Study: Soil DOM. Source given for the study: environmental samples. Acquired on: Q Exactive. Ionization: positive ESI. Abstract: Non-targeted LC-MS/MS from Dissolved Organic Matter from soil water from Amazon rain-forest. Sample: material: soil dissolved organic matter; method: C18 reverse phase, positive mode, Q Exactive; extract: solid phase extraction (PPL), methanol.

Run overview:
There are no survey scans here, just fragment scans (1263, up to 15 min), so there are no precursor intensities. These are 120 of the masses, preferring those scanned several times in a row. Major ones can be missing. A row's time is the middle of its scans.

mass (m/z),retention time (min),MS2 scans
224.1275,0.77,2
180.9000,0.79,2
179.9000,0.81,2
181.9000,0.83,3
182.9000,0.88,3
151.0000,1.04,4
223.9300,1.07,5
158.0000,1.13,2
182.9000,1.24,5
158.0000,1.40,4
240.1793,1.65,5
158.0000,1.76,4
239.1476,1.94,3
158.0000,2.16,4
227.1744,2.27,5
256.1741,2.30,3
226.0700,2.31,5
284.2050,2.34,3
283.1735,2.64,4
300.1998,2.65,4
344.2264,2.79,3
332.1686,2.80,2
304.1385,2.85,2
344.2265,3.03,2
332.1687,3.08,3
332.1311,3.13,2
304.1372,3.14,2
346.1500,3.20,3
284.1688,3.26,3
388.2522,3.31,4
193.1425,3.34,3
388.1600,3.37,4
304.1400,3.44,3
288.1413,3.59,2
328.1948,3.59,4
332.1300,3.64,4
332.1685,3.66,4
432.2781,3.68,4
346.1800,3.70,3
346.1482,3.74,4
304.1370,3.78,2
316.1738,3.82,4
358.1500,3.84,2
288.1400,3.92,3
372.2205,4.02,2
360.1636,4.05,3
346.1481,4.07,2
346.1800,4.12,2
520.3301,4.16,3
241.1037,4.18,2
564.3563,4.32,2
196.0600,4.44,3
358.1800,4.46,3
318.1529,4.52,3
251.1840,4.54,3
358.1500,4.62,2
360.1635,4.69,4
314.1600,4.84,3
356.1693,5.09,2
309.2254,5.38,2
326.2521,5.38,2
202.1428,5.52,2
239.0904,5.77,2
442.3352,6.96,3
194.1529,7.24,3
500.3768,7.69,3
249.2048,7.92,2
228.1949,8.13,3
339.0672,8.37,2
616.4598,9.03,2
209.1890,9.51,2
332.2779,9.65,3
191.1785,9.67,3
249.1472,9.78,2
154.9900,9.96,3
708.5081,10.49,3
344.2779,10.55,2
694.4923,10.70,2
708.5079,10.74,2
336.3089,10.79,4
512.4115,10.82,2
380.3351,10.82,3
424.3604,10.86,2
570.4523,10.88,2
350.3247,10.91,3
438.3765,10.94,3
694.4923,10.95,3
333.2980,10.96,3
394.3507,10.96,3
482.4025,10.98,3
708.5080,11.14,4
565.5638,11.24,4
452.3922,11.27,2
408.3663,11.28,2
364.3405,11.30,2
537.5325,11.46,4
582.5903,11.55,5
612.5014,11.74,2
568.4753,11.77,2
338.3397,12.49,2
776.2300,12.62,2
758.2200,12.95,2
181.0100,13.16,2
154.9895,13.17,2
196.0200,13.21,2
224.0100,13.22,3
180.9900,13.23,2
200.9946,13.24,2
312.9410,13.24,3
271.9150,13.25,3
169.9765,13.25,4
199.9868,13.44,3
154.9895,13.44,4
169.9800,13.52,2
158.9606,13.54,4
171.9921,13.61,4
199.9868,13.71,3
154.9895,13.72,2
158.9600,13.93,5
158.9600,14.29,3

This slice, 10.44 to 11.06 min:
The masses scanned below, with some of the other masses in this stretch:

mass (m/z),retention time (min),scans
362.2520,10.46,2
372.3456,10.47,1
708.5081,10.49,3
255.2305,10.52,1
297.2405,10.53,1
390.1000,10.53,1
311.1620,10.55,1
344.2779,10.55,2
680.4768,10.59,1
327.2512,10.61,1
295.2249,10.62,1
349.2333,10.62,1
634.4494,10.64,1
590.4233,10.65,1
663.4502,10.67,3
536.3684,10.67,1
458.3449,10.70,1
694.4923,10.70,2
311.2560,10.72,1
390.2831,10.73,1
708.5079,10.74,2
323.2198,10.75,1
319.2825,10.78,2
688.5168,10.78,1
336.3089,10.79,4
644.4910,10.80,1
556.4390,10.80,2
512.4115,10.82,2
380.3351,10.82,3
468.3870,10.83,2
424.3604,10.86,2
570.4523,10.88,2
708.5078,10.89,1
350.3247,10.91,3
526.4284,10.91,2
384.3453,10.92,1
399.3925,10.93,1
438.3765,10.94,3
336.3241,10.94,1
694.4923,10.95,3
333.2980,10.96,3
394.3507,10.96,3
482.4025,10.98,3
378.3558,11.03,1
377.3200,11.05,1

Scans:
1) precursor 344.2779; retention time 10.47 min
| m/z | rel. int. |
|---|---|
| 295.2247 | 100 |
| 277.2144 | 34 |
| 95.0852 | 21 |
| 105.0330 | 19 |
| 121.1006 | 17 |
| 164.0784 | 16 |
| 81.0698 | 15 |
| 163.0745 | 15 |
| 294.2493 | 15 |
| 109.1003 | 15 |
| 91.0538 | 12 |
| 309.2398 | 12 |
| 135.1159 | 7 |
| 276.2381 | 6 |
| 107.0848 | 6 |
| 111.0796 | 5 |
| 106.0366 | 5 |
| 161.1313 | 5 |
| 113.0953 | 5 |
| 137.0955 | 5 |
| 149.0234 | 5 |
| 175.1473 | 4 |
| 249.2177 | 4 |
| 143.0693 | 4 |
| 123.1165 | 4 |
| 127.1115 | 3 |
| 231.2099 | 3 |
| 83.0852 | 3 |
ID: C19H38NO4+; most likely C19H34O4 as [M+NH4]+. No structure assigned. Confidence 0.92.
Assigned peaks: 295.2247: C18H31O3+; 277.2144: C18H29O2+; 175.1473: C13H19+; 163.0745: C10H11O2+; 161.1313: C12H17+; 137.0955: C9H13O+; 135.1159: C10H15+; 121.1006: C9H13+; 113.0953: C7H13O+; 111.0796: C7H11O+; 109.1003: C8H13+; 107.0848: C8H11+; 105.0330: C7H5O+; 95.0852: C7H11+; 91.0538: C7H7+; 81.0698: C6H9+

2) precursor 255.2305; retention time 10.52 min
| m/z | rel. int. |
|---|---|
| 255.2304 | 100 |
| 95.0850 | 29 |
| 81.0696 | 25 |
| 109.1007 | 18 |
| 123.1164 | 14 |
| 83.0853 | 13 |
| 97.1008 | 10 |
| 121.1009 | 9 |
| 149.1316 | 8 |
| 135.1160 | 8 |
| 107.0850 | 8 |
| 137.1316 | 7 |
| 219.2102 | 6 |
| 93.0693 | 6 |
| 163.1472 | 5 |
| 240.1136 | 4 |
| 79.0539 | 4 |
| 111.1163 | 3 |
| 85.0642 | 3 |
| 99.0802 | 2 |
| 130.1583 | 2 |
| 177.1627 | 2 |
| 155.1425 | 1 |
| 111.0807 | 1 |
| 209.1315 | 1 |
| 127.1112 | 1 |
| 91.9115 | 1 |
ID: Composition C16H31O2+; not identified further. Confidence 1.00.
Assigned peaks: 255.2304: C16H31O2+ precursor; 219.2102: C16H27+; 177.1627: C13H21+; 137.1316: C10H17+; 135.1160: C10H15+; 123.1164: C9H15+; 121.1009: C9H13+; 111.1163: C8H15+; 109.1007: C8H13+; 107.0850: C8H11+; 99.0802: C6H11O+; 97.1008: C7H13+; 95.0850: C7H11+; 93.0693: C7H9+; 85.0642: C5H9O+; 83.0853: C6H11+; 81.0696: C6H9+; 79.0539: C6H7+

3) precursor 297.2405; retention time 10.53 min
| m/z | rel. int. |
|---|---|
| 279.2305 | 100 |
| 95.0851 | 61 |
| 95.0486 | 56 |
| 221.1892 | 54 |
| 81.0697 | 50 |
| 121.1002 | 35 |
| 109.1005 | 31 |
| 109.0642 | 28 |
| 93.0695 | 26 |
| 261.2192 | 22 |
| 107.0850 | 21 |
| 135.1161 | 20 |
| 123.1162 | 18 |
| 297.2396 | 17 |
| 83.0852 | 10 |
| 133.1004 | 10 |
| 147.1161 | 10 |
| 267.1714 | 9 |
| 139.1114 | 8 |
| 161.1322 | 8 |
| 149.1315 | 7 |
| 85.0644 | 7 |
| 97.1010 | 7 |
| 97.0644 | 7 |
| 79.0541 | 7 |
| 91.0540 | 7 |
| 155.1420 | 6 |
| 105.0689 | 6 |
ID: Composition C18H33O3+; not identified further. Confidence 1.00.
Assigned peaks: 297.2396: C18H33O3+ precursor; 279.2305: C18H31O2+; 261.2192: C18H29O+; 221.1892: C15H25O+; 161.1322: C12H17+; 155.1420: C10H19O+; 149.1315: C11H17+; 147.1161: C11H15+; 139.1114: C9H15O+; 135.1161: C10H15+; 133.1004: C10H13+; 123.1162: C9H15+; 121.1002: C9H13+; 109.1005: C8H13+; 109.0642: C7H9O+; 107.0850: C8H11+; 105.0689: C8H9+; 97.1010: C7H13+; 97.0644: C6H9O+; 95.0851: C7H11+; 95.0486: C6H7O+; 93.0695: C7H9+; 91.0540: C7H7+; 85.0644: C5H9O+; 83.0852: C6H11+; 81.0697: C6H9+; 79.0541: C6H7+

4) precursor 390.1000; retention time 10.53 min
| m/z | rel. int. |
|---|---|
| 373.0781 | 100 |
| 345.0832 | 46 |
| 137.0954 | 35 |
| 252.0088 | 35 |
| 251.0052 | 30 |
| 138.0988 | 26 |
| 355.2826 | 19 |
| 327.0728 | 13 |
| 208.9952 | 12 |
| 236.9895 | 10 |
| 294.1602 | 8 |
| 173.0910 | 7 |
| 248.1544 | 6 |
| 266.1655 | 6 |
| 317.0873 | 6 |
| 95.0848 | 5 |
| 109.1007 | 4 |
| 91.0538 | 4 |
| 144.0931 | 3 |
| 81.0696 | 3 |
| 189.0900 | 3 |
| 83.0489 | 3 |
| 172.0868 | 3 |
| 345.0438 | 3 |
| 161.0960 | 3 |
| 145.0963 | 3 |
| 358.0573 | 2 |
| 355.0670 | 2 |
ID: Low-mass fragments fit 173.0910 C7H13N2O3+, 137.0954 C9H13O+, 95.0848 C7H11+. No formula scored well. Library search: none.

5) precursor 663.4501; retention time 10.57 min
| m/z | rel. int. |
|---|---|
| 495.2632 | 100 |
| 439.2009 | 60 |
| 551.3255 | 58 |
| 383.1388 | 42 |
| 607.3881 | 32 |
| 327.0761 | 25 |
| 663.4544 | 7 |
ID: C42H63O4P, seen as [M+H]+. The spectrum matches Tris(2,4-di-tert-butylphenyl)phosphate, CC(C)(C)c1ccc(OP(=O)(Oc2ccc(C(C)(C)C)cc2C(C)(C)C)Oc2ccc(C(C)(C)C)cc2C(C)(C)C)c(C(C)(C)C)c1 (MSI level 2).
Assigned peaks: 663.4544: C42H64O4P+ precursor; 607.3881: C38H56O4P+; 551.3255: C34H48O4P+; 495.2632: C30H40O4P+; 439.2009: C26H32O4P+; 383.1388: C22H24O4P+

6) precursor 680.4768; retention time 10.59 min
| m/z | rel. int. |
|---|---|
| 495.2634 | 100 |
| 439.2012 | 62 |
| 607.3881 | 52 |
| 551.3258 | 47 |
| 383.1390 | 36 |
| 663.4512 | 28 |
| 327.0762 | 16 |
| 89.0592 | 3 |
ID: Likely Tris(2,4-di-tert-butylphenyl)phosphate, CC(C)(C)c1ccc(OP(=O)(Oc2ccc(C(C)(C)C)cc2C(C)(C)C)Oc2ccc(C(C)(C)C)cc2C(C)(C)C)c(C(C)(C)C)c1 (C42H63O4P, [M+NH4]+). Confidence 0.74. Class: Organic phosphoric acids and derivatives.
Candidates for C42H63O4P [M+NH4]+, with the chance of each: Tris(2,4-di-tert-butylphenyl)phosphate, CC(C)(C)c1ccc(OP(=O)(Oc2ccc(C(C)(C)C)cc2C(C)(C)C)Oc2ccc(C(C)(C)C)cc2C(C)(C)C)c(C(C)(C)C)c1 (0.74); not listed (0.26)
Assigned peaks: 663.4512: C42H64O4P+; 607.3881: C38H56O4P+; 551.3258: C34H48O4P+; 495.2634: C30H40O4P+; 439.2012: C26H32O4P+; 383.1390: C22H24O4P+; 327.0762: C18H16O4P+

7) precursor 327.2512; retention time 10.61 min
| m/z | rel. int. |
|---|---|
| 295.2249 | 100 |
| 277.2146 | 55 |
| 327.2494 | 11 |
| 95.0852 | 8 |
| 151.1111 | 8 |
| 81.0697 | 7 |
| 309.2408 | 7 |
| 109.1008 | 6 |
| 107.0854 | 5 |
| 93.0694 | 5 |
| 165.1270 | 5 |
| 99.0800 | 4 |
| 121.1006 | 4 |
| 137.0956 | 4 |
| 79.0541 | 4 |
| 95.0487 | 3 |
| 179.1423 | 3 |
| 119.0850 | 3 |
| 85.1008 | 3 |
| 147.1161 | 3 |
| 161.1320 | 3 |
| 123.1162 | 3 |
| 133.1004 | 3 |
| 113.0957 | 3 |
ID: Elutes with scan 1, and the two masses fit one molecule, C19H34O4, as [M+NH4]+ there and [M+H]+ here. The ion is then C19H35O4+.
Candidates for C19H34O4 [M+H]+, with the chance of each: methyl 9,12-dioxooctadecanoate, CCCCCCC(=O)CCC(=O)CCCCCCCC(=O)OC (0.22); methyl 8,11-dioxooctadecanoate, CCCCCCCC(=O)CCC(=O)CCCCCCC(=O)OC (0.03); not listed (0.75)
Assigned peaks: 327.2494: C19H35O4+ precursor; 309.2408: C19H33O3+; 295.2249: C18H31O3+; 277.2146: C18H29O2+; 165.1270: C11H17O+; 151.1111: C10H15O+; 137.0956: C9H13O+; 121.1006: C9H13+; 109.1008: C8H13+; 107.0854: C8H11+; 99.0800: C6H11O+; 95.0852: C7H11+; 93.0694: C7H9+; 81.0697: C6H9+

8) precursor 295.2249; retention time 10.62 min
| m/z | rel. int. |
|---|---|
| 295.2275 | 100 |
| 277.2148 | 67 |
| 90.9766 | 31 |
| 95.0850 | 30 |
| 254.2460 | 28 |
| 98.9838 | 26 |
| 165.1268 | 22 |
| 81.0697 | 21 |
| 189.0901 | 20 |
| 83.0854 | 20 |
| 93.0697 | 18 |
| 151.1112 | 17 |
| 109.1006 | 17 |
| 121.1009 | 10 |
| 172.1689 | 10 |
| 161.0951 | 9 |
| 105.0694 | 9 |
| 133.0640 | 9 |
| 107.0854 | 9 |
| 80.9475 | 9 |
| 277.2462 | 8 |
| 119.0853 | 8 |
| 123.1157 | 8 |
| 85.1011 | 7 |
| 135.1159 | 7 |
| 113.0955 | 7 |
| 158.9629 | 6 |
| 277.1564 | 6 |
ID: Mass differences fit H2O to 277.2148. Low-mass fragments fit 172.1689 C10H22NO+, 165.1268 C11H17O+, 151.1112 C10H15O+, 135.1159 C10H15+, 123.1157 C9H15+, 121.1009 C9H13+, 119.0853 C9H11+, 113.0955 C7H13O+, 109.1006 C8H13+, 107.0854 C8H11+, 105.0694 C8H9+, 95.0850 C7H11+, 93.0697 C7H9+, 85.1011 C6H13+, 83.0854 C6H11+, 81.0697 C6H9+. No formula scored well. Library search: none.

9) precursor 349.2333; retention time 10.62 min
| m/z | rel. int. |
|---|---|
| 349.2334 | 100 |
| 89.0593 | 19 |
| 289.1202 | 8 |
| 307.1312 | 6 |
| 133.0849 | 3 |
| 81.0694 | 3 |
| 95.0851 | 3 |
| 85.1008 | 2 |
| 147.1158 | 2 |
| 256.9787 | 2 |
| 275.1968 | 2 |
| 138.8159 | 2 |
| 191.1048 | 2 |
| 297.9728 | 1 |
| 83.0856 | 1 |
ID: Elutes with scan 1, and the two masses fit one molecule, C19H34O4, as [M+NH4]+ there and [M+Na]+ here. That would make the ion C19H34NaO4+.
Assigned peaks: 349.2334: C19H34NaO4+ precursor; 275.1968: C16H28NaO2+; 191.1048: C12H15O2+; 147.1158: C11H15+; 95.0851: C7H11+; 85.1008: C6H13+; 83.0856: C6H11+; 81.0694: C6H9+

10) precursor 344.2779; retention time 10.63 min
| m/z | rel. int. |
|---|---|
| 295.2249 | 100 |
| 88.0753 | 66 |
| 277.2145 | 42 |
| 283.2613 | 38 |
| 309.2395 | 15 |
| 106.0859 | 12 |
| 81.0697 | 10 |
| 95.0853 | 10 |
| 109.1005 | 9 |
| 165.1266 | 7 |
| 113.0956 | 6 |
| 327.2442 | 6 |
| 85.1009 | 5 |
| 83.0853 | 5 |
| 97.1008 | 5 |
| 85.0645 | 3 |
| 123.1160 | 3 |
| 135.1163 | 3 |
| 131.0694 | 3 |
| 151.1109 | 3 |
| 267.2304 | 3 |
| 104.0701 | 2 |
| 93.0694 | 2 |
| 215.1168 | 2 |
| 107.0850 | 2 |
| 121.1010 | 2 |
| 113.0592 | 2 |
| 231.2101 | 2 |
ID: Composition C19H38NO4+; not identified further. Confidence 1.00.
Assigned peaks: 295.2249: C18H31O3+; 283.2613: C18H35O2+; 277.2145: C18H29O2+; 165.1266: C11H17O+; 113.0956: C7H13O+; 109.1005: C8H13+; 97.1008: C7H13+; 95.0853: C7H11+; 85.1009: C6H13+; 83.0853: C6H11+; 81.0697: C6H9+

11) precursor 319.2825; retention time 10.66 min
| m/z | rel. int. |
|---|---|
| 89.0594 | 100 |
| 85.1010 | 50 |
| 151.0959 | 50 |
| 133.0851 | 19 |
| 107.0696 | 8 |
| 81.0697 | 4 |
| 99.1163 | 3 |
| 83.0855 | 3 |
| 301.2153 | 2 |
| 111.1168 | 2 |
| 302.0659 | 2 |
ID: Formula C18H38O4, ion [M+H]+. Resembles Triethylene Glycol Monododecyl Ether (CCCCCCCCCCCCOCCOCCOCCO) but not peak for peak; possibly an isomer. Chain, branch and double-bond positions are not determined.
Assigned peaks: 151.0959: C6H15O4+; 111.1168: C8H15+; 107.0696: C4H11O3+; 99.1163: C7H15+; 85.1010: C6H13+

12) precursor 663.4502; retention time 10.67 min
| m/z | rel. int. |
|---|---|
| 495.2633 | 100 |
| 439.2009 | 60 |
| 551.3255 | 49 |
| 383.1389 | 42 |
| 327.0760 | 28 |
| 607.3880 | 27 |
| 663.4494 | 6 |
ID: Tris(2,4-di-tert-butylphenyl)phosphate, C42H63O4P, [M+H]+, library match (level 2). SMILES O(c1ccc(C(C)(C)C)cc1C(C)(C)C)P(=O)(Oc1ccc(C(C)(C)C)cc1C(C)(C)C)Oc1ccc(C(C)(C)C)cc1C(C)(C)C.
Assigned peaks: 663.4494: C42H64O4P+ precursor; 607.3880: C38H56O4P+; 551.3255: C34H48O4P+; 495.2633: C30H40O4P+; 439.2009: C26H32O4P+; 383.1389: C22H24O4P+

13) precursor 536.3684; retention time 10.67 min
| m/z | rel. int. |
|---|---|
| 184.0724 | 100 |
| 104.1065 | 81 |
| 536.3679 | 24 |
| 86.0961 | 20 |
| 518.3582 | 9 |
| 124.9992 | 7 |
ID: Level 3: LPC 19:1 | C27H54NO7P | [M+H]+.
Assigned peaks: 536.3679: C27H55NO7P+ precursor; 518.3582: C27H53NO6P+; 184.0724: C5H15NO4P+; 124.9992: C2H6O4P+; 104.1065: C5H14NO+; 86.0961: C5H12N+

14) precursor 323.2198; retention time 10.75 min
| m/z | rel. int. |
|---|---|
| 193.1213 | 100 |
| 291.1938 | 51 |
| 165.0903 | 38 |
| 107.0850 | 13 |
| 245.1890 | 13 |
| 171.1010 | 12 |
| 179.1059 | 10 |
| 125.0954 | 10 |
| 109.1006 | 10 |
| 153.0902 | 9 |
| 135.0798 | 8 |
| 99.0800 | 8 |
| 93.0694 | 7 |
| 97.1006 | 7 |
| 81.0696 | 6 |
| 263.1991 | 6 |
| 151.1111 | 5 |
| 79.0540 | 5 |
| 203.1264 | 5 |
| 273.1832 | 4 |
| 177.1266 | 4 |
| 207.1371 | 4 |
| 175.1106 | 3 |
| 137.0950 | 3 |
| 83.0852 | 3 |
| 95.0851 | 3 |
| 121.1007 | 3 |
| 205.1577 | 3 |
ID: Composition C19H31O4+; not identified further. Confidence 1.00.
Assigned peaks: 291.1938: C18H27O3+; 273.1832: C18H25O2+; 263.1991: C17H27O2+; 245.1890: C17H25O+; 203.1264: C10H19O4+; 193.1213: C12H17O2+; 179.1059: C11H15O2+; 177.1266: C12H17O+; 171.1010: C9H15O3+; 165.0903: C10H13O2+; 153.0902: C9H13O2+; 151.1111: C10H15O+; 135.0798: C9H11O+; 125.0954: C8H13O+; 109.1006: C8H13+; 107.0850: C8H11+; 99.0800: C6H11O+; 97.1006: C7H13+; 93.0694: C7H9+; 81.0696: C6H9+; 79.0540: C6H7+

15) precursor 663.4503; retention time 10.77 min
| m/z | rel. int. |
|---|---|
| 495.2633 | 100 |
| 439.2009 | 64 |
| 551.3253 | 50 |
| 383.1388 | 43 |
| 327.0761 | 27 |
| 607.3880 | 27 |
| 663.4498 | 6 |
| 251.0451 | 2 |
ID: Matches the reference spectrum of Tris(2,4-di-tert-butylphenyl)phosphate. Formula C42H63O4P, ion [M+H]+, structure CC(C)(C)c1ccc(OP(=O)(Oc2ccc(C(C)(C)C)cc2C(C)(C)C)Oc2ccc(C(C)(C)C)cc2C(C)(C)C)c(C(C)(C)C)c1.
Assigned peaks: 663.4498: C42H64O4P+ precursor; 607.3880: C38H56O4P+; 551.3253: C34H48O4P+; 495.2633: C30H40O4P+; 439.2009: C26H32O4P+; 383.1388: C22H24O4P+

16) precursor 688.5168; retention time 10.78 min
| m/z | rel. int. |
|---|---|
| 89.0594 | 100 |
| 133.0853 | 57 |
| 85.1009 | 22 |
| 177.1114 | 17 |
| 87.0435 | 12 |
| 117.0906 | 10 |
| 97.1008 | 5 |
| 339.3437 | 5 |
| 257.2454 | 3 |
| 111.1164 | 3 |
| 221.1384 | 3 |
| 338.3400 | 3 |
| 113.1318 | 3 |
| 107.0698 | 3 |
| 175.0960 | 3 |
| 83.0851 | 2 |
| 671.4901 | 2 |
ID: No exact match. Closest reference: Polidocanol, CCCCCCCCCCCCOCCOCCOCCOCCOCCOCCOCCOCCOCCO ([M+NH4]+ 600.4681), shifted by +88.0524 (+C4H8O2). (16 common, 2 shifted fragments) That gives C34H70O12 ([M+NH4]+). Treat the relationship as a lead only.
Assigned peaks: 671.4901: C34H71O12+; 257.2454: C16H33O2+; 177.1114: C8H17O4+; 175.0960: C8H15O4+; 133.0853: C6H13O3+; 117.0906: C6H13O2+; 113.1318: C8H17+; 111.1164: C8H15+; 107.0698: C4H11O3+; 97.1008: C7H13+; 89.0594: C4H9O2+; 87.0435: C4H7O2+; 85.1009: C6H13+; 83.0851: C6H11+

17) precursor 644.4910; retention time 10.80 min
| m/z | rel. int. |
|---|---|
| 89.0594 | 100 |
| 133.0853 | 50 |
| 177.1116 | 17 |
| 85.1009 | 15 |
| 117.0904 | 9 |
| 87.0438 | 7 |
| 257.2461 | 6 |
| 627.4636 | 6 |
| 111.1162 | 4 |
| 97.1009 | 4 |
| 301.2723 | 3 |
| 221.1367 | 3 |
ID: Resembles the [M+NH4]+ spectrum of Polidocanol (CCCCCCCCCCCCOCCOCCOCCOCCOCCOCCOCCOCCOCCO, m/z 600.4681); the precursor differs by +C2H4O. (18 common, 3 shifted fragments) Formula C32H66O11, [M+NH4]+. Treat the relationship as a lead only.
Assigned peaks: 627.4636: C32H67O11+; 301.2723: C18H37O3+; 257.2461: C16H33O2+; 221.1367: C10H21O5+; 177.1116: C8H17O4+; 133.0853: C6H13O3+; 117.0904: C6H13O2+; 111.1162: C8H15+; 97.1009: C7H13+; 89.0594: C4H9O2+; 87.0438: C4H7O2+; 85.1009: C6H13+

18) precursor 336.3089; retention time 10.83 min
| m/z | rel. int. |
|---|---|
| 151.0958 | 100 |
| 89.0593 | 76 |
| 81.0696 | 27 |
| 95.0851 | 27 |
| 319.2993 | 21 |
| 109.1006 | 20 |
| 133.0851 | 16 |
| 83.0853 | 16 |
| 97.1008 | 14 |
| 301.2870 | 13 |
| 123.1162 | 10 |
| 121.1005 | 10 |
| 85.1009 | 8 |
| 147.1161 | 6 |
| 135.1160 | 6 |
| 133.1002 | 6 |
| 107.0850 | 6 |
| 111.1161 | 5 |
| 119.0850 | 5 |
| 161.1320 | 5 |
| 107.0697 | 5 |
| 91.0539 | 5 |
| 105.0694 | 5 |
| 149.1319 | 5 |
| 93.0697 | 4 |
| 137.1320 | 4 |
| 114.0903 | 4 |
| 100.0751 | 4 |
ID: Elutes with scan 11, and the two masses fit one molecule, C18H38O4, as [M+H]+ there and [M+NH4]+ here. Likely Triethylene Glycol Monododecyl Ether, CCCCCCCCCCCCOCCOCCOCCO or a close isomer (C18H38O4, [M+NH4]+). Confidence 0.78. Class: Organooxygen compounds.
Assigned peaks: 161.1320: C12H17+; 151.0958: C6H15O4+; 149.1319: C11H17+; 147.1161: C11H15+; 137.1320: C10H17+; 135.1160: C10H15+; 133.1002: C10H13+; 123.1162: C9H15+; 121.1005: C9H13+; 119.0850: C9H11+; 111.1161: C8H15+; 109.1006: C8H13+; 107.0850: C8H11+; 107.0697: C4H11O3+; 105.0694: C8H9+; 97.1008: C7H13+; 95.0851: C7H11+; 93.0697: C7H9+; 91.0539: C7H7+; 85.1009: C6H13+; 83.0853: C6H11+; 81.0696: C6H9+

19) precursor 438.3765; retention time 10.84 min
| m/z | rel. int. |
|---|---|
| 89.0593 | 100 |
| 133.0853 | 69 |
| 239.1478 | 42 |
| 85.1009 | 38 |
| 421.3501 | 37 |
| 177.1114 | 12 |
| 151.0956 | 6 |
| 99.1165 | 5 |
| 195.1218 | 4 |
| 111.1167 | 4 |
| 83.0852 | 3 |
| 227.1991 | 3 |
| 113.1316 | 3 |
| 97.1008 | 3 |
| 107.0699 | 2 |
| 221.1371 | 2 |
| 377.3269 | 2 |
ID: C23H52NO6+; most likely C23H48O6 as [M+NH4]+. No structure assigned. Confidence 0.99.
Assigned peaks: 421.3501: C23H49O6+; 239.1478: C10H23O6+; 151.0956: C6H15O4+; 99.1165: C7H15+; 85.1009: C6H13+

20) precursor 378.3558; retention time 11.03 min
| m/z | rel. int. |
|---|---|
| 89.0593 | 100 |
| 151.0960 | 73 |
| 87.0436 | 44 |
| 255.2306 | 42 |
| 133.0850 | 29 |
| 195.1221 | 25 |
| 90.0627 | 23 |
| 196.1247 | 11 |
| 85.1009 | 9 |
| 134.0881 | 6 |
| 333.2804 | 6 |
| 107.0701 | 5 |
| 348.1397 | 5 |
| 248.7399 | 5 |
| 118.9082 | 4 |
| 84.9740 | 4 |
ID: Tentatively 2-[2-(2-pentadecoxyethoxy)ethoxy]ethanol, CCCCCCCCCCCCCCCOCCOCCOCCO or a related isomer (C21H44O4, [M+NH4]+). Confidence 0.51. Class: Organooxygen compounds.
Assigned peaks: 151.0960: C6H15O4+; 107.0701: C4H11O3+; 87.0436: C4H7O2+; 85.1009: C6H13+

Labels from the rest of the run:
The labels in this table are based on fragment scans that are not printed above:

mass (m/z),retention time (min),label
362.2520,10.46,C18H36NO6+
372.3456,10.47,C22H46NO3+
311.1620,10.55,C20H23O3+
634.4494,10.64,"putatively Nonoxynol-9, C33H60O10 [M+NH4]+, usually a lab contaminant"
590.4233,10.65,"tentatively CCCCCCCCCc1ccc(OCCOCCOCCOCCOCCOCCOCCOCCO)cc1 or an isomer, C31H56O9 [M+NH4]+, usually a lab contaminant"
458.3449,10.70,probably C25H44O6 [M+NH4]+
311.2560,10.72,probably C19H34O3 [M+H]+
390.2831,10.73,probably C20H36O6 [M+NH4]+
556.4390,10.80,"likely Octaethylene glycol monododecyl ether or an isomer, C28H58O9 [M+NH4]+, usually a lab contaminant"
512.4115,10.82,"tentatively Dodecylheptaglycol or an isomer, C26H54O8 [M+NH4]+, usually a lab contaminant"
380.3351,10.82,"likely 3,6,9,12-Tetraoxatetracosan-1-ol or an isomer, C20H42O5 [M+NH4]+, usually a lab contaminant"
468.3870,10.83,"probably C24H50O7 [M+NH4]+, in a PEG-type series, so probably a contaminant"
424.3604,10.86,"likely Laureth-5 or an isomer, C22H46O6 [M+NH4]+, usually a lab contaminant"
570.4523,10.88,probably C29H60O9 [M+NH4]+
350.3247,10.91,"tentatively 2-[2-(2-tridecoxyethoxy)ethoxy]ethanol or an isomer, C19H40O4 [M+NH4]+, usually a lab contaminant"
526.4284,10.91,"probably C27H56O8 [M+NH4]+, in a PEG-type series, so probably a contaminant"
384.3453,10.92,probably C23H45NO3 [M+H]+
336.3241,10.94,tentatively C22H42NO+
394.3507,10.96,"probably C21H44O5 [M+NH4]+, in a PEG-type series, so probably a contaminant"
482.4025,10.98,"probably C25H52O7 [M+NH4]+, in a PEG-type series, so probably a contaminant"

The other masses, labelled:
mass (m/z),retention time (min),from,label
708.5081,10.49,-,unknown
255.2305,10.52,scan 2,C16H31O2+
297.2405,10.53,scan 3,C18H33O3+
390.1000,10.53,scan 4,unknown
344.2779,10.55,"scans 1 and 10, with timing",probably [M+NH4]+ of the molecule that gives 327.2512 (C19H34O4)
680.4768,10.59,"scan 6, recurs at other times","likely Tris(2,4-di-tert-butylphenyl)phosphate, C42H63O4P [M+NH4]+, usually a lab contaminant (perhaps background, or a peak's tail)"
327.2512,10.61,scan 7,probably C19H34O4 [M+H]+
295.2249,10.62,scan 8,unknown
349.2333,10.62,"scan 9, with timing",probably [M+Na]+ of the molecule that gives 327.2512 (C19H34O4)
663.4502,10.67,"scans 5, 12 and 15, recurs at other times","putatively Tris(2,4-di-tert-butylphenyl)phosphate, C42H63O4P [M+H]+, usually a lab contaminant (perhaps background, or a peak's tail)"
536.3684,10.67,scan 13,"LPC 19:1, C27H54NO7P [M+H]+"
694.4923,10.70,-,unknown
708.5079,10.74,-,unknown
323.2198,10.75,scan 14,C19H31O4+
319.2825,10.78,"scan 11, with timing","probably [M+H]+ of the molecule that gives 336.3089 (likely Triethylene Glycol Monododecyl Ether or an isomer), usually a lab contaminant"
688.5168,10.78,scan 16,"probably C34H70O12 [M+NH4]+, in a PEG-type series, so probably a contaminant"
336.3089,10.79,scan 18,"likely Triethylene Glycol Monododecyl Ether or an isomer, C18H38O4 [M+NH4]+, usually a lab contaminant"
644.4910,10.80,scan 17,"probably C32H66O11 [M+NH4]+, in a PEG-type series, so probably a contaminant"
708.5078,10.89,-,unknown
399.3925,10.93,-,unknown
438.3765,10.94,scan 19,"probably C23H48O6 [M+NH4]+, in a PEG-type series, so probably a contaminant"
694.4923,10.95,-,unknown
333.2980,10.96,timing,"probably [M+H]+ of the molecule that gives 350.3247 (tentatively 2-[2-(2-tridecoxyethoxy)ethoxy]ethanol or an isomer), usually a lab contaminant"
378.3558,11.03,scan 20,"tentatively 2-[2-(2-pentadecoxyethoxy)ethoxy]ethanol or an isomer, C21H44O4 [M+NH4]+, usually a lab contaminant"
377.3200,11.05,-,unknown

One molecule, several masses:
- At 10.61 min, 3 masses probably come from one molecule, C19H34O4: 327.2512 [M+H]+, 349.2333 [M+Na]+ and 344.2779 [M+NH4]+.
- At 10.79 min, 2 masses probably come from one molecule, likely Triethylene Glycol Monododecyl Ether or an isomer (C18H38O4), usually a lab contaminant: 336.3089 [M+NH4]+ and 319.2825 [M+H]+.
- At 10.91 min, 2 masses probably come from one molecule, tentatively 2-[2-(2-tridecoxyethoxy)ethoxy]ethanol or an isomer (C19H40O4), usually a lab contaminant: 350.3247 [M+NH4]+ and 333.2980 [M+H]+.